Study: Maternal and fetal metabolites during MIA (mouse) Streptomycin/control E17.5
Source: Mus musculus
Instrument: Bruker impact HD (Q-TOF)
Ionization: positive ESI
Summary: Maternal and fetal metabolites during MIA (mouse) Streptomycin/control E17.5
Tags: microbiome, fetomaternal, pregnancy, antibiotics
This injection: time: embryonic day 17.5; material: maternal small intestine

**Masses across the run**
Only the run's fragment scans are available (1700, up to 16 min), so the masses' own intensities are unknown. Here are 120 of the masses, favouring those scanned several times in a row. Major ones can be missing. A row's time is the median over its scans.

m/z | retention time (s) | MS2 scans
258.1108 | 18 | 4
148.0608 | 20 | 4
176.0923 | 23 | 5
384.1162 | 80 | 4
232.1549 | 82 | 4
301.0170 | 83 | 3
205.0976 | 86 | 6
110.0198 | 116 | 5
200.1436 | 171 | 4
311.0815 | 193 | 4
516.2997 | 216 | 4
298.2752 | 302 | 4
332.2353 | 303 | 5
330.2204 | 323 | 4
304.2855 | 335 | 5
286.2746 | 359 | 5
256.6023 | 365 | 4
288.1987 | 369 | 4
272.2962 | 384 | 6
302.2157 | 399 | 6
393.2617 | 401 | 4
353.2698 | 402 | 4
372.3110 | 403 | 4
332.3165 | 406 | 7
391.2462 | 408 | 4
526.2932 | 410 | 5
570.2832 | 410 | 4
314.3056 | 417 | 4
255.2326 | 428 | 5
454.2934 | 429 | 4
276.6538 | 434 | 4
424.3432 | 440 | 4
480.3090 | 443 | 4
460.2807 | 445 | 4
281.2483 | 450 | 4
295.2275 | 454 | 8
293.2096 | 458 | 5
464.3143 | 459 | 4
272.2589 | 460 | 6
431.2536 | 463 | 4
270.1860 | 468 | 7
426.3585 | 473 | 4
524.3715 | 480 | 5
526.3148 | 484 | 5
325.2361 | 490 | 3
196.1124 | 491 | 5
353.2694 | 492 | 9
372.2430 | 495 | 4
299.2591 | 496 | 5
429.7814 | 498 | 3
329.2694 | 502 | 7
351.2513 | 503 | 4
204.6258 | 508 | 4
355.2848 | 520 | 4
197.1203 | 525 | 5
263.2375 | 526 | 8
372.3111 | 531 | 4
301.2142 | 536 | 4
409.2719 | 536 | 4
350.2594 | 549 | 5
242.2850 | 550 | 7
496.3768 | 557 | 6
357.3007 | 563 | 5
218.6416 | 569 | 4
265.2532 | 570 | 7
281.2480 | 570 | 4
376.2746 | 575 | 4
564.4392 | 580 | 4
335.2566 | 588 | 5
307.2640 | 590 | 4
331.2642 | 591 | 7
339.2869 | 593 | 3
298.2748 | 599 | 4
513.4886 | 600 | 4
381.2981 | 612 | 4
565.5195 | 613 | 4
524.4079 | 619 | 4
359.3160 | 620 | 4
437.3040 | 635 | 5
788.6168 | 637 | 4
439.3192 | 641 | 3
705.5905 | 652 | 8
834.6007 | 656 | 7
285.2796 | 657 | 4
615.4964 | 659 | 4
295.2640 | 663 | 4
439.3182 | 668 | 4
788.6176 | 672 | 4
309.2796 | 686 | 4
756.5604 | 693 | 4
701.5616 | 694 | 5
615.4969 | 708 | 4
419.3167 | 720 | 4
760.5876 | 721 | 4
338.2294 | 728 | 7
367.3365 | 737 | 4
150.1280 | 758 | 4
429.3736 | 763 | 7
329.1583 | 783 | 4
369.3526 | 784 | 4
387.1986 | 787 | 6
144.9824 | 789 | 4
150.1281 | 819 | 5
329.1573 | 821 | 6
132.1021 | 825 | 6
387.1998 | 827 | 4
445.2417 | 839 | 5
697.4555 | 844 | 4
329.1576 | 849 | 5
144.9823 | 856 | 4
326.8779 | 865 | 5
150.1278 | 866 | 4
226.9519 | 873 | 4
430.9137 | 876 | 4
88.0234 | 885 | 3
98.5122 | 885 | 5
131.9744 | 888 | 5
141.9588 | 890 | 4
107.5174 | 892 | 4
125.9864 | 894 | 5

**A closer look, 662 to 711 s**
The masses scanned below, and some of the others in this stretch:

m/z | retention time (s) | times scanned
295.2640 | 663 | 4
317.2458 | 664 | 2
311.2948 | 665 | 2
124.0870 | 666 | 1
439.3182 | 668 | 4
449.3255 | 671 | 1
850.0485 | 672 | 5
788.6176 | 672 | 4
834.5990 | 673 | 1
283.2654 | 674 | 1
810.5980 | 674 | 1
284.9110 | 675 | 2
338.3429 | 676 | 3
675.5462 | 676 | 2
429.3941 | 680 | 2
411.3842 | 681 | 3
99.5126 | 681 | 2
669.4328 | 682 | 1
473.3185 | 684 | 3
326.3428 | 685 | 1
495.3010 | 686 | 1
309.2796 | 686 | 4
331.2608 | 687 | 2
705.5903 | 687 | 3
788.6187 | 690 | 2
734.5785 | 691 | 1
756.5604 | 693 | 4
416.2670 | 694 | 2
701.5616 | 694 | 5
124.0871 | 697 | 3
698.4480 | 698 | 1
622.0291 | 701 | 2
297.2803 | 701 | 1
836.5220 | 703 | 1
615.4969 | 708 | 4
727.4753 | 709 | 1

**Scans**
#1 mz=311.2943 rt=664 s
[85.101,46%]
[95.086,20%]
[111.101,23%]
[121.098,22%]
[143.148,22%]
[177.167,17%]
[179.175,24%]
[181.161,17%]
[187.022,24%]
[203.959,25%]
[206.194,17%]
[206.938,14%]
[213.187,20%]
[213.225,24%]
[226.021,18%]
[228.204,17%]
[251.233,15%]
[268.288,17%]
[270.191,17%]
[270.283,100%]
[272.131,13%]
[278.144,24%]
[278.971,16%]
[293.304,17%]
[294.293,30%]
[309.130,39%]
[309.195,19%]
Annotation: Tentative composition C20H39O2+. Some main peaks are unassigned, so the spectrum may be mixed.

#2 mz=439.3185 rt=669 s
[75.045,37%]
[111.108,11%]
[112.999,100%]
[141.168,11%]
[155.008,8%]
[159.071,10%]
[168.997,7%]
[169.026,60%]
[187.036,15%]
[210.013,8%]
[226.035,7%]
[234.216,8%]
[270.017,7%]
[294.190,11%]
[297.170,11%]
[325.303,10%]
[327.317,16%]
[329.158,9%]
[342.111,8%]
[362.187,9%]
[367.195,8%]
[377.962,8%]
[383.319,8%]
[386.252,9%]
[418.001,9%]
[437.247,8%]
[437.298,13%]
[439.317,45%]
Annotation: C22H48O6P+; most likely C22H47O6P as [M+H]+. No structure assigned. (p = 0.78).
Chance of each structure for C22H47O6P [M+H]+:
mLPA(O-18:0), CCCCCCCCCCCCCCCCCCOCC(O)COP(=O)(O)OC (0.39)
CCCCCCCCCCCCCCCCOCC(COCC)OP(=O)(O)OC (0.05)
(2-methoxy-3-octadecoxypropyl) dihydrogen phosphate, CCCCCCCCCCCCCCCCCCOCC(COP(=O)(O)O)OC (0.04)
CCCCCCCCCCCCCCCCCCOC(C(O)CO)P(=O)(O)OC (0.04)
none of these (0.48)
Fragment ions:
439.317 precursor
169.026 C4H10O5P+
112.999 CH6O4P+

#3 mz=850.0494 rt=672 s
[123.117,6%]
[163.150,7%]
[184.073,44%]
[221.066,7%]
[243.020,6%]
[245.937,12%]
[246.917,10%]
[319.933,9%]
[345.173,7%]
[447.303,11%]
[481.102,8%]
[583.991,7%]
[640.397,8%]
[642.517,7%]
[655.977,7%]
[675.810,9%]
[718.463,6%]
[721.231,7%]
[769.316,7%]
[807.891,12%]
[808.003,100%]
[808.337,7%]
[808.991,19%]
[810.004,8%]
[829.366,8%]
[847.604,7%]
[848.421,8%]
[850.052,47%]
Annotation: Mass differences fit C3H6 to 808.003. Small ions: 123.117 C9H15+.

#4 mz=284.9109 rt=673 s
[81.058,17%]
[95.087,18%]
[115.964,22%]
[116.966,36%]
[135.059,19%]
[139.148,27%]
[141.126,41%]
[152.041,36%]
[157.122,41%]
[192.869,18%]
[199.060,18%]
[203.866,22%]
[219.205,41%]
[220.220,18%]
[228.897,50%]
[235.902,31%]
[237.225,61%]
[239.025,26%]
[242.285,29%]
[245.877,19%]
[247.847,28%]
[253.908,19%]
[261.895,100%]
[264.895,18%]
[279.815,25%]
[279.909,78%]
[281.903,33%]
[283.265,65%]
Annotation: Unassigned.

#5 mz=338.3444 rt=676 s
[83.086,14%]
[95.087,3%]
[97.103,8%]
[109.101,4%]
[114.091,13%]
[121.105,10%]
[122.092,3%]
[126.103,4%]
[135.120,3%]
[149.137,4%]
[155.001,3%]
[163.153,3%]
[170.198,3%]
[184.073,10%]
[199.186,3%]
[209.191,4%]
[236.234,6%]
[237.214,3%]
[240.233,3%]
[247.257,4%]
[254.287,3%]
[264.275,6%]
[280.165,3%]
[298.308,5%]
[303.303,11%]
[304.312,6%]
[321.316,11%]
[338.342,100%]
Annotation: Small ions: 109.101 C8H13+, 83.086 C6H11+.

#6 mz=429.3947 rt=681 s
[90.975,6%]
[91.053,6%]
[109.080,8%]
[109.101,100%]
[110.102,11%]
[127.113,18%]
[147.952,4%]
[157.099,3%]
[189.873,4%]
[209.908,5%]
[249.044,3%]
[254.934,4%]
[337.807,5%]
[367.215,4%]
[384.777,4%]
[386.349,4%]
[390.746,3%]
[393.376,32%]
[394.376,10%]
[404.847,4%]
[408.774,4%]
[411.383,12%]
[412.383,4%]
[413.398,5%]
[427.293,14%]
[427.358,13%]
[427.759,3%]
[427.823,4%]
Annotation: Tentative composition C26H53O4+. Another ion of the same compound would help confirm this. (p = 0.62).
Fragment ions:
411.383 C26H51O3+
127.113 C8H15O+
109.101 C8H13+

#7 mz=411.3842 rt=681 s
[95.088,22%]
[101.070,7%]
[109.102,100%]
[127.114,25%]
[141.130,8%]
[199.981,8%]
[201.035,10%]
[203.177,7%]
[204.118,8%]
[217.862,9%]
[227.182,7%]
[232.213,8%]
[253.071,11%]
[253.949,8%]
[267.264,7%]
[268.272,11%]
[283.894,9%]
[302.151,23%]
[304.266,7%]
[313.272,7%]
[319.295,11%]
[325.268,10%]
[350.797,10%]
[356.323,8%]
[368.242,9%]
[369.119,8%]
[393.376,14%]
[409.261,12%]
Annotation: Tentative composition C26H51O3+. This scan alone may not settle the call.

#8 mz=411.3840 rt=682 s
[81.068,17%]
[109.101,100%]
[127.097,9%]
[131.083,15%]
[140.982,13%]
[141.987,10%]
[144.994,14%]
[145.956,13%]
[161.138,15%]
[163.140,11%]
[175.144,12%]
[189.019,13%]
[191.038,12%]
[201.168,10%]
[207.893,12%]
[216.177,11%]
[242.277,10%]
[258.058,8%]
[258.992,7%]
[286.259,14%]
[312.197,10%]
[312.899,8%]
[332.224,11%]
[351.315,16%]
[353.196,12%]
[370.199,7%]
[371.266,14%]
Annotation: Tentative composition C26H51O3+. Some main peaks are unassigned, so the spectrum may be mixed.

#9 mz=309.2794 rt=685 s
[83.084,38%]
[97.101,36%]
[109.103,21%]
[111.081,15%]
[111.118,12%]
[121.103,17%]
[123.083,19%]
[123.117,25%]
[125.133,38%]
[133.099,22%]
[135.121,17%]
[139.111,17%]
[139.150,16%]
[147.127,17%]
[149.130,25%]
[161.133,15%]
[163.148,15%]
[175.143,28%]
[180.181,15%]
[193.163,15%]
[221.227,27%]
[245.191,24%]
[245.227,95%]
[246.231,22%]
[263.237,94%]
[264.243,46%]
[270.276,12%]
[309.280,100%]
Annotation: Likely the lipid FA 18:2 ethyl ester (C20H36O2, [M+H]+).

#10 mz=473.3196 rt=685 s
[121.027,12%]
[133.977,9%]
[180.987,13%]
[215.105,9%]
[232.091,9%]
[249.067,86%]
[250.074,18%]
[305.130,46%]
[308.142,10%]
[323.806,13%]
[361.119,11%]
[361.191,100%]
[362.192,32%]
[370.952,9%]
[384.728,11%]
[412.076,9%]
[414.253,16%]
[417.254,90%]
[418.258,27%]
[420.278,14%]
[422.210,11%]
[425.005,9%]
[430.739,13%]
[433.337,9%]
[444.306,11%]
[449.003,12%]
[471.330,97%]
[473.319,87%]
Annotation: Composition C29H46O3P+; not identified further. This scan alone may not settle the call.

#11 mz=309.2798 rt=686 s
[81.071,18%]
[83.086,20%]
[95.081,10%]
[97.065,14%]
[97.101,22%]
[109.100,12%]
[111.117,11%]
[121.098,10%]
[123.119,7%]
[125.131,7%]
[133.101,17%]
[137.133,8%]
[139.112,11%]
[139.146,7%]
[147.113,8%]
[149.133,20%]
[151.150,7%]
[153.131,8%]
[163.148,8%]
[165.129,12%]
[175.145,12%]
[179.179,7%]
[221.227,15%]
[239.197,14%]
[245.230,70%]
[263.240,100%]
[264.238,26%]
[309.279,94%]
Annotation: Composition C20H37O2+; not identified further. This scan alone may not settle the call.

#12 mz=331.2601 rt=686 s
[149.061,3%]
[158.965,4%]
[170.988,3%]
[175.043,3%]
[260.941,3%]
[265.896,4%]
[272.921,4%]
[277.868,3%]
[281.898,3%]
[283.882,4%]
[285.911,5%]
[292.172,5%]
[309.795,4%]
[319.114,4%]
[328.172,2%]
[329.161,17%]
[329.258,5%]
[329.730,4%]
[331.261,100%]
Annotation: Appears at about the same time as scan 9, and the two masses fit one molecule, C20H36O2, as [M+H]+ there and [M+Na]+ here. So this ion is probably C20H36NaO2+.

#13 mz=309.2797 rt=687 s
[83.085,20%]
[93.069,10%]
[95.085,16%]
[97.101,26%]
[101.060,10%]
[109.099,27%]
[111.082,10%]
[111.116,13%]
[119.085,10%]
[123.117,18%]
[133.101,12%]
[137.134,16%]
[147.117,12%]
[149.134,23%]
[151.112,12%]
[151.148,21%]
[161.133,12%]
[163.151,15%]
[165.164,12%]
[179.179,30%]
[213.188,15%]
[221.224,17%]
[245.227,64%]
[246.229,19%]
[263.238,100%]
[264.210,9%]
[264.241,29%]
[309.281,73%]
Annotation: Mass differences fit C2H6O to 263.238. Small ions: 165.164 C12H21+, 151.148 C11H19+, 151.112 C10H15O+, 123.117 C9H15+, 101.060 C5H9O2+, 97.101 C7H13+, 95.085 C7H11+.

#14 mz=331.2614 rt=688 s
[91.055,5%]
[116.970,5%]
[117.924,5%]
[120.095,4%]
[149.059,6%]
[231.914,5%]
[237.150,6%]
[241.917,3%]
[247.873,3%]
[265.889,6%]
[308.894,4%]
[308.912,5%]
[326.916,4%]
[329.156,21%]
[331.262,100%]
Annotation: Comes out with scan 9, and the two masses fit one molecule, C20H36O2, as [M+H]+ there and [M+Na]+ here. So this ion is probably C20H36NaO2+.

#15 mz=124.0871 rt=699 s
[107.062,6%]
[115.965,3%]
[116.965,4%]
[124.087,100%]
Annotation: C6H10N3+; most likely C6H9N3 as [M+H]+. No structure assigned.

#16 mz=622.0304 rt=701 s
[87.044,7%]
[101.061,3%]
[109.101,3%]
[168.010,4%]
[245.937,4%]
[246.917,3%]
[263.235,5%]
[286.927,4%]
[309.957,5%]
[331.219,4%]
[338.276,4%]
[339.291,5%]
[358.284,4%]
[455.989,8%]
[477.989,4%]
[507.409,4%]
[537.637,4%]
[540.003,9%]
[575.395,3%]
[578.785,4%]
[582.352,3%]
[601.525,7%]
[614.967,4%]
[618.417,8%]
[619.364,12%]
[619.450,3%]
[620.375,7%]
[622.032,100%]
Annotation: Small ions: 109.101 C8H13+, 87.044 C4H7O2+.

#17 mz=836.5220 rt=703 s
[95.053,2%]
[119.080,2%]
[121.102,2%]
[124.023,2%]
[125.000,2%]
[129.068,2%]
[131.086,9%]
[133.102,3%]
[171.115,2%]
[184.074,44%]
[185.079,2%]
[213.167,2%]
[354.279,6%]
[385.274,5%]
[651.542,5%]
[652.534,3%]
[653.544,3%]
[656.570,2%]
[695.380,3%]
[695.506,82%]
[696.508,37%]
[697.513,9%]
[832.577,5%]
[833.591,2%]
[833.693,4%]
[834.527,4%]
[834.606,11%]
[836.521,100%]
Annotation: Tentative composition C49H75NO8P+. (p = 0.59).
Fragment ions:
836.521 precursor
695.506 C47H67O4+
385.274 C25H37O3+
184.074 C5H15NO4P+
133.102 C10H13+
131.086 C10H11+

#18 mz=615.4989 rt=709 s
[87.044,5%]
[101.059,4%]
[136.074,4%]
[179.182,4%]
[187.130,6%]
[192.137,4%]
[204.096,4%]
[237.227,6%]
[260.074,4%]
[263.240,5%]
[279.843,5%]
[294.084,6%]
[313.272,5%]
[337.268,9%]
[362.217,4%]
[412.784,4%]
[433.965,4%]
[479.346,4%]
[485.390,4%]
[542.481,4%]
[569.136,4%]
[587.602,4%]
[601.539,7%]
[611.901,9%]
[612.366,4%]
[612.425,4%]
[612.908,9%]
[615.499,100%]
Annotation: Tentative composition C39H67O5+.

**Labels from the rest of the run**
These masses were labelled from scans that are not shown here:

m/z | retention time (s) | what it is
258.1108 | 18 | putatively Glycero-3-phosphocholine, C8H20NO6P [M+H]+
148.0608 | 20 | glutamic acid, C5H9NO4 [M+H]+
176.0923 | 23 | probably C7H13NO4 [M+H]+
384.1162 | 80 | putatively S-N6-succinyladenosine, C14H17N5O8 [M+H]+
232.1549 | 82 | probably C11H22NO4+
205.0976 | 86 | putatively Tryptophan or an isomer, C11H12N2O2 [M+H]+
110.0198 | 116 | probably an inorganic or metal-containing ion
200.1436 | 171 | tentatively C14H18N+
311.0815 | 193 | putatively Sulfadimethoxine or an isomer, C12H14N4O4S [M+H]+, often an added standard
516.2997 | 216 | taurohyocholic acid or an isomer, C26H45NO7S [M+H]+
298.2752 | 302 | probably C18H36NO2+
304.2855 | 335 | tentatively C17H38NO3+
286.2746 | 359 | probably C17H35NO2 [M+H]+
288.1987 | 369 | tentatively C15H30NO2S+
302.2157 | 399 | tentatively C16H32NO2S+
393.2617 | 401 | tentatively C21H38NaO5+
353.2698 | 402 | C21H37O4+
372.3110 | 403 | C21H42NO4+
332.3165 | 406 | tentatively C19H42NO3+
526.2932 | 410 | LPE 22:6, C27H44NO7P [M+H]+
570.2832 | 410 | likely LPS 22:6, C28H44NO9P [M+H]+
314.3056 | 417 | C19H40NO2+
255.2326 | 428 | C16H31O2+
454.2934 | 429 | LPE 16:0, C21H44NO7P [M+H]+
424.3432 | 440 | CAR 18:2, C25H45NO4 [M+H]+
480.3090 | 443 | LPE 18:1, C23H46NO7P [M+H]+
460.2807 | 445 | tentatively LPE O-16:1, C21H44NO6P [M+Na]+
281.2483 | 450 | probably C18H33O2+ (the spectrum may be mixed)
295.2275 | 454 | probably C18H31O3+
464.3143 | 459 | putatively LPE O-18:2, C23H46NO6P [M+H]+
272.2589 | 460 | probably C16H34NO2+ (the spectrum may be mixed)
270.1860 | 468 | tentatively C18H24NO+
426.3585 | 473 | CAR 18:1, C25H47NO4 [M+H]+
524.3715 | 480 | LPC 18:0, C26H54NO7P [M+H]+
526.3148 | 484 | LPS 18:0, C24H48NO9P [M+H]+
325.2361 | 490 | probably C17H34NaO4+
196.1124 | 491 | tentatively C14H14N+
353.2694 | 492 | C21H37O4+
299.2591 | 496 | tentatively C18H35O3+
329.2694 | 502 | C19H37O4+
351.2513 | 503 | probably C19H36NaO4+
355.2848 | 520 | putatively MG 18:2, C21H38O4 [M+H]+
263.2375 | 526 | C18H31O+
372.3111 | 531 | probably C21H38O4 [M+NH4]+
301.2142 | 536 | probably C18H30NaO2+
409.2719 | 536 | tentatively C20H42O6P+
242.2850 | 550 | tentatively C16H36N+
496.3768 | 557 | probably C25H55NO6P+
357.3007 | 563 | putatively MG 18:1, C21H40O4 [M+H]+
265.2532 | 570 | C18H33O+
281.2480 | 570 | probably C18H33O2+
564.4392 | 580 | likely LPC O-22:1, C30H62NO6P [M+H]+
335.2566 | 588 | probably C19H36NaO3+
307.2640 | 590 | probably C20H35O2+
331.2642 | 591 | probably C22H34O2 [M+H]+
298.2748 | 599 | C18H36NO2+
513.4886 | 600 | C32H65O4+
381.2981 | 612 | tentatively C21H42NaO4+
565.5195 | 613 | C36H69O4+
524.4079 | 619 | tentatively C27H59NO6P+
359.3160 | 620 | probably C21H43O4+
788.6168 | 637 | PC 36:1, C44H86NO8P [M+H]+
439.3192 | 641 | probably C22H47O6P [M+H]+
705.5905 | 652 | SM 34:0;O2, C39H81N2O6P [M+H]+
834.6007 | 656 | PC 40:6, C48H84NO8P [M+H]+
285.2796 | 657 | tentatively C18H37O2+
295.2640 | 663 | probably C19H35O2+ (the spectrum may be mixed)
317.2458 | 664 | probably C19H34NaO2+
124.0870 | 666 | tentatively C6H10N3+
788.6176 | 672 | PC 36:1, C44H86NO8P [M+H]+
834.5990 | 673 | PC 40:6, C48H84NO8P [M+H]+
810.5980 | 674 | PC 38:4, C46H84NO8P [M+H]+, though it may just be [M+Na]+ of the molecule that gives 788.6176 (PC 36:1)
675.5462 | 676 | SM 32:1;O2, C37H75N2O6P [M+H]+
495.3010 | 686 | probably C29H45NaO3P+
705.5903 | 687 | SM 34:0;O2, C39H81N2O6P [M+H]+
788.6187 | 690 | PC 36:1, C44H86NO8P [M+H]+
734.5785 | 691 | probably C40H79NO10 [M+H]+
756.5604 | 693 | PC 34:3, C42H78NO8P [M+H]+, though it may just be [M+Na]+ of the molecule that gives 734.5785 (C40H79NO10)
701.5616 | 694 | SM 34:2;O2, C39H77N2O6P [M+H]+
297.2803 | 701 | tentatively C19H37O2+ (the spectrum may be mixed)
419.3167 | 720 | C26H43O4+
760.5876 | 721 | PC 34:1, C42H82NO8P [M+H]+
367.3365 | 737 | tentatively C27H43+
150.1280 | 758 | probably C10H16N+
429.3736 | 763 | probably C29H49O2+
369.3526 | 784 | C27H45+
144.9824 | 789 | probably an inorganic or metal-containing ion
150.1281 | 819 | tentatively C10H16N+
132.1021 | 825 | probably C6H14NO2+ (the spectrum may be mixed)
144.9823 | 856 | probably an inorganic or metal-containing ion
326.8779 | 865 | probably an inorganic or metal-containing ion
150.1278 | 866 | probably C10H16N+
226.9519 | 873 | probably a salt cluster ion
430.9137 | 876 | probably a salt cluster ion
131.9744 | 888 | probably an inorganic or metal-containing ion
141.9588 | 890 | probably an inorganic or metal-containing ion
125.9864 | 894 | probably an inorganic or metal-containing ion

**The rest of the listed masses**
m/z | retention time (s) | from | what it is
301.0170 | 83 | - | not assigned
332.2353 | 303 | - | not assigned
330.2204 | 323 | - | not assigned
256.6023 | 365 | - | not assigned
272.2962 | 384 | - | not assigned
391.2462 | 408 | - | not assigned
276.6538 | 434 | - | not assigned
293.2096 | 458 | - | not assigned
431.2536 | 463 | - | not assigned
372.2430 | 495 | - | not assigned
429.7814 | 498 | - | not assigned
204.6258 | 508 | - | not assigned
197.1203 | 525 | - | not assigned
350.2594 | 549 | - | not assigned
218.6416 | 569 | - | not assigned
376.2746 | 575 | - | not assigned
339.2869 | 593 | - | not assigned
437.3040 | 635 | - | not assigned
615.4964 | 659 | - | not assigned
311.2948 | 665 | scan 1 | tentatively C20H39O2+ (the spectrum may be mixed)
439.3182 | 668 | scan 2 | probably C22H47O6P [M+H]+
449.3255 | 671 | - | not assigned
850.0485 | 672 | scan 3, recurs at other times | not assigned (perhaps background, or a peak's tail)
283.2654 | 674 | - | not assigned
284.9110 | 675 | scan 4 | not assigned
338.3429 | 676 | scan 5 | not assigned
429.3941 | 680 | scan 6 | tentatively C26H53O4+
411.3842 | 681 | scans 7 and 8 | tentatively C26H51O3+
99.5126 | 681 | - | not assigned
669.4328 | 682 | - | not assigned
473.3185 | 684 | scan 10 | probably C29H46O3P+
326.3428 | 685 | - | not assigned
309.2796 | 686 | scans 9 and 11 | likely FA 18:2 ethyl ester, C20H36O2 [M+H]+
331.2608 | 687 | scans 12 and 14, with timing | probably [M+Na]+ of the molecule that gives 309.2796 (likely FA 18:2 ethyl ester)
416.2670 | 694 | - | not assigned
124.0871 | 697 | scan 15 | probably C6H9N3 [M+H]+
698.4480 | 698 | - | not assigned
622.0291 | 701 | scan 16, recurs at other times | not assigned (perhaps background, or a peak's tail)
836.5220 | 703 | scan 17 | tentatively C49H75NO8P+
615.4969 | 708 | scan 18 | tentatively C39H67O5+
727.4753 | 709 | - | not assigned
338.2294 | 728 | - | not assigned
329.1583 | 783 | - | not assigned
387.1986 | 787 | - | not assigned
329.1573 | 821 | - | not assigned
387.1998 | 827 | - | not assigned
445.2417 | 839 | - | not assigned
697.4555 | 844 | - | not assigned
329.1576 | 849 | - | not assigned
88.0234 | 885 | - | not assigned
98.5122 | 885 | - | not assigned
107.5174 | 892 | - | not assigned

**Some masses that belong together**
- At 686 s, 2 masses probably come from one molecule, likely FA 18:2 ethyl ester (C20H36O2): 309.2796 [M+H]+ and 331.2608 [M+Na]+.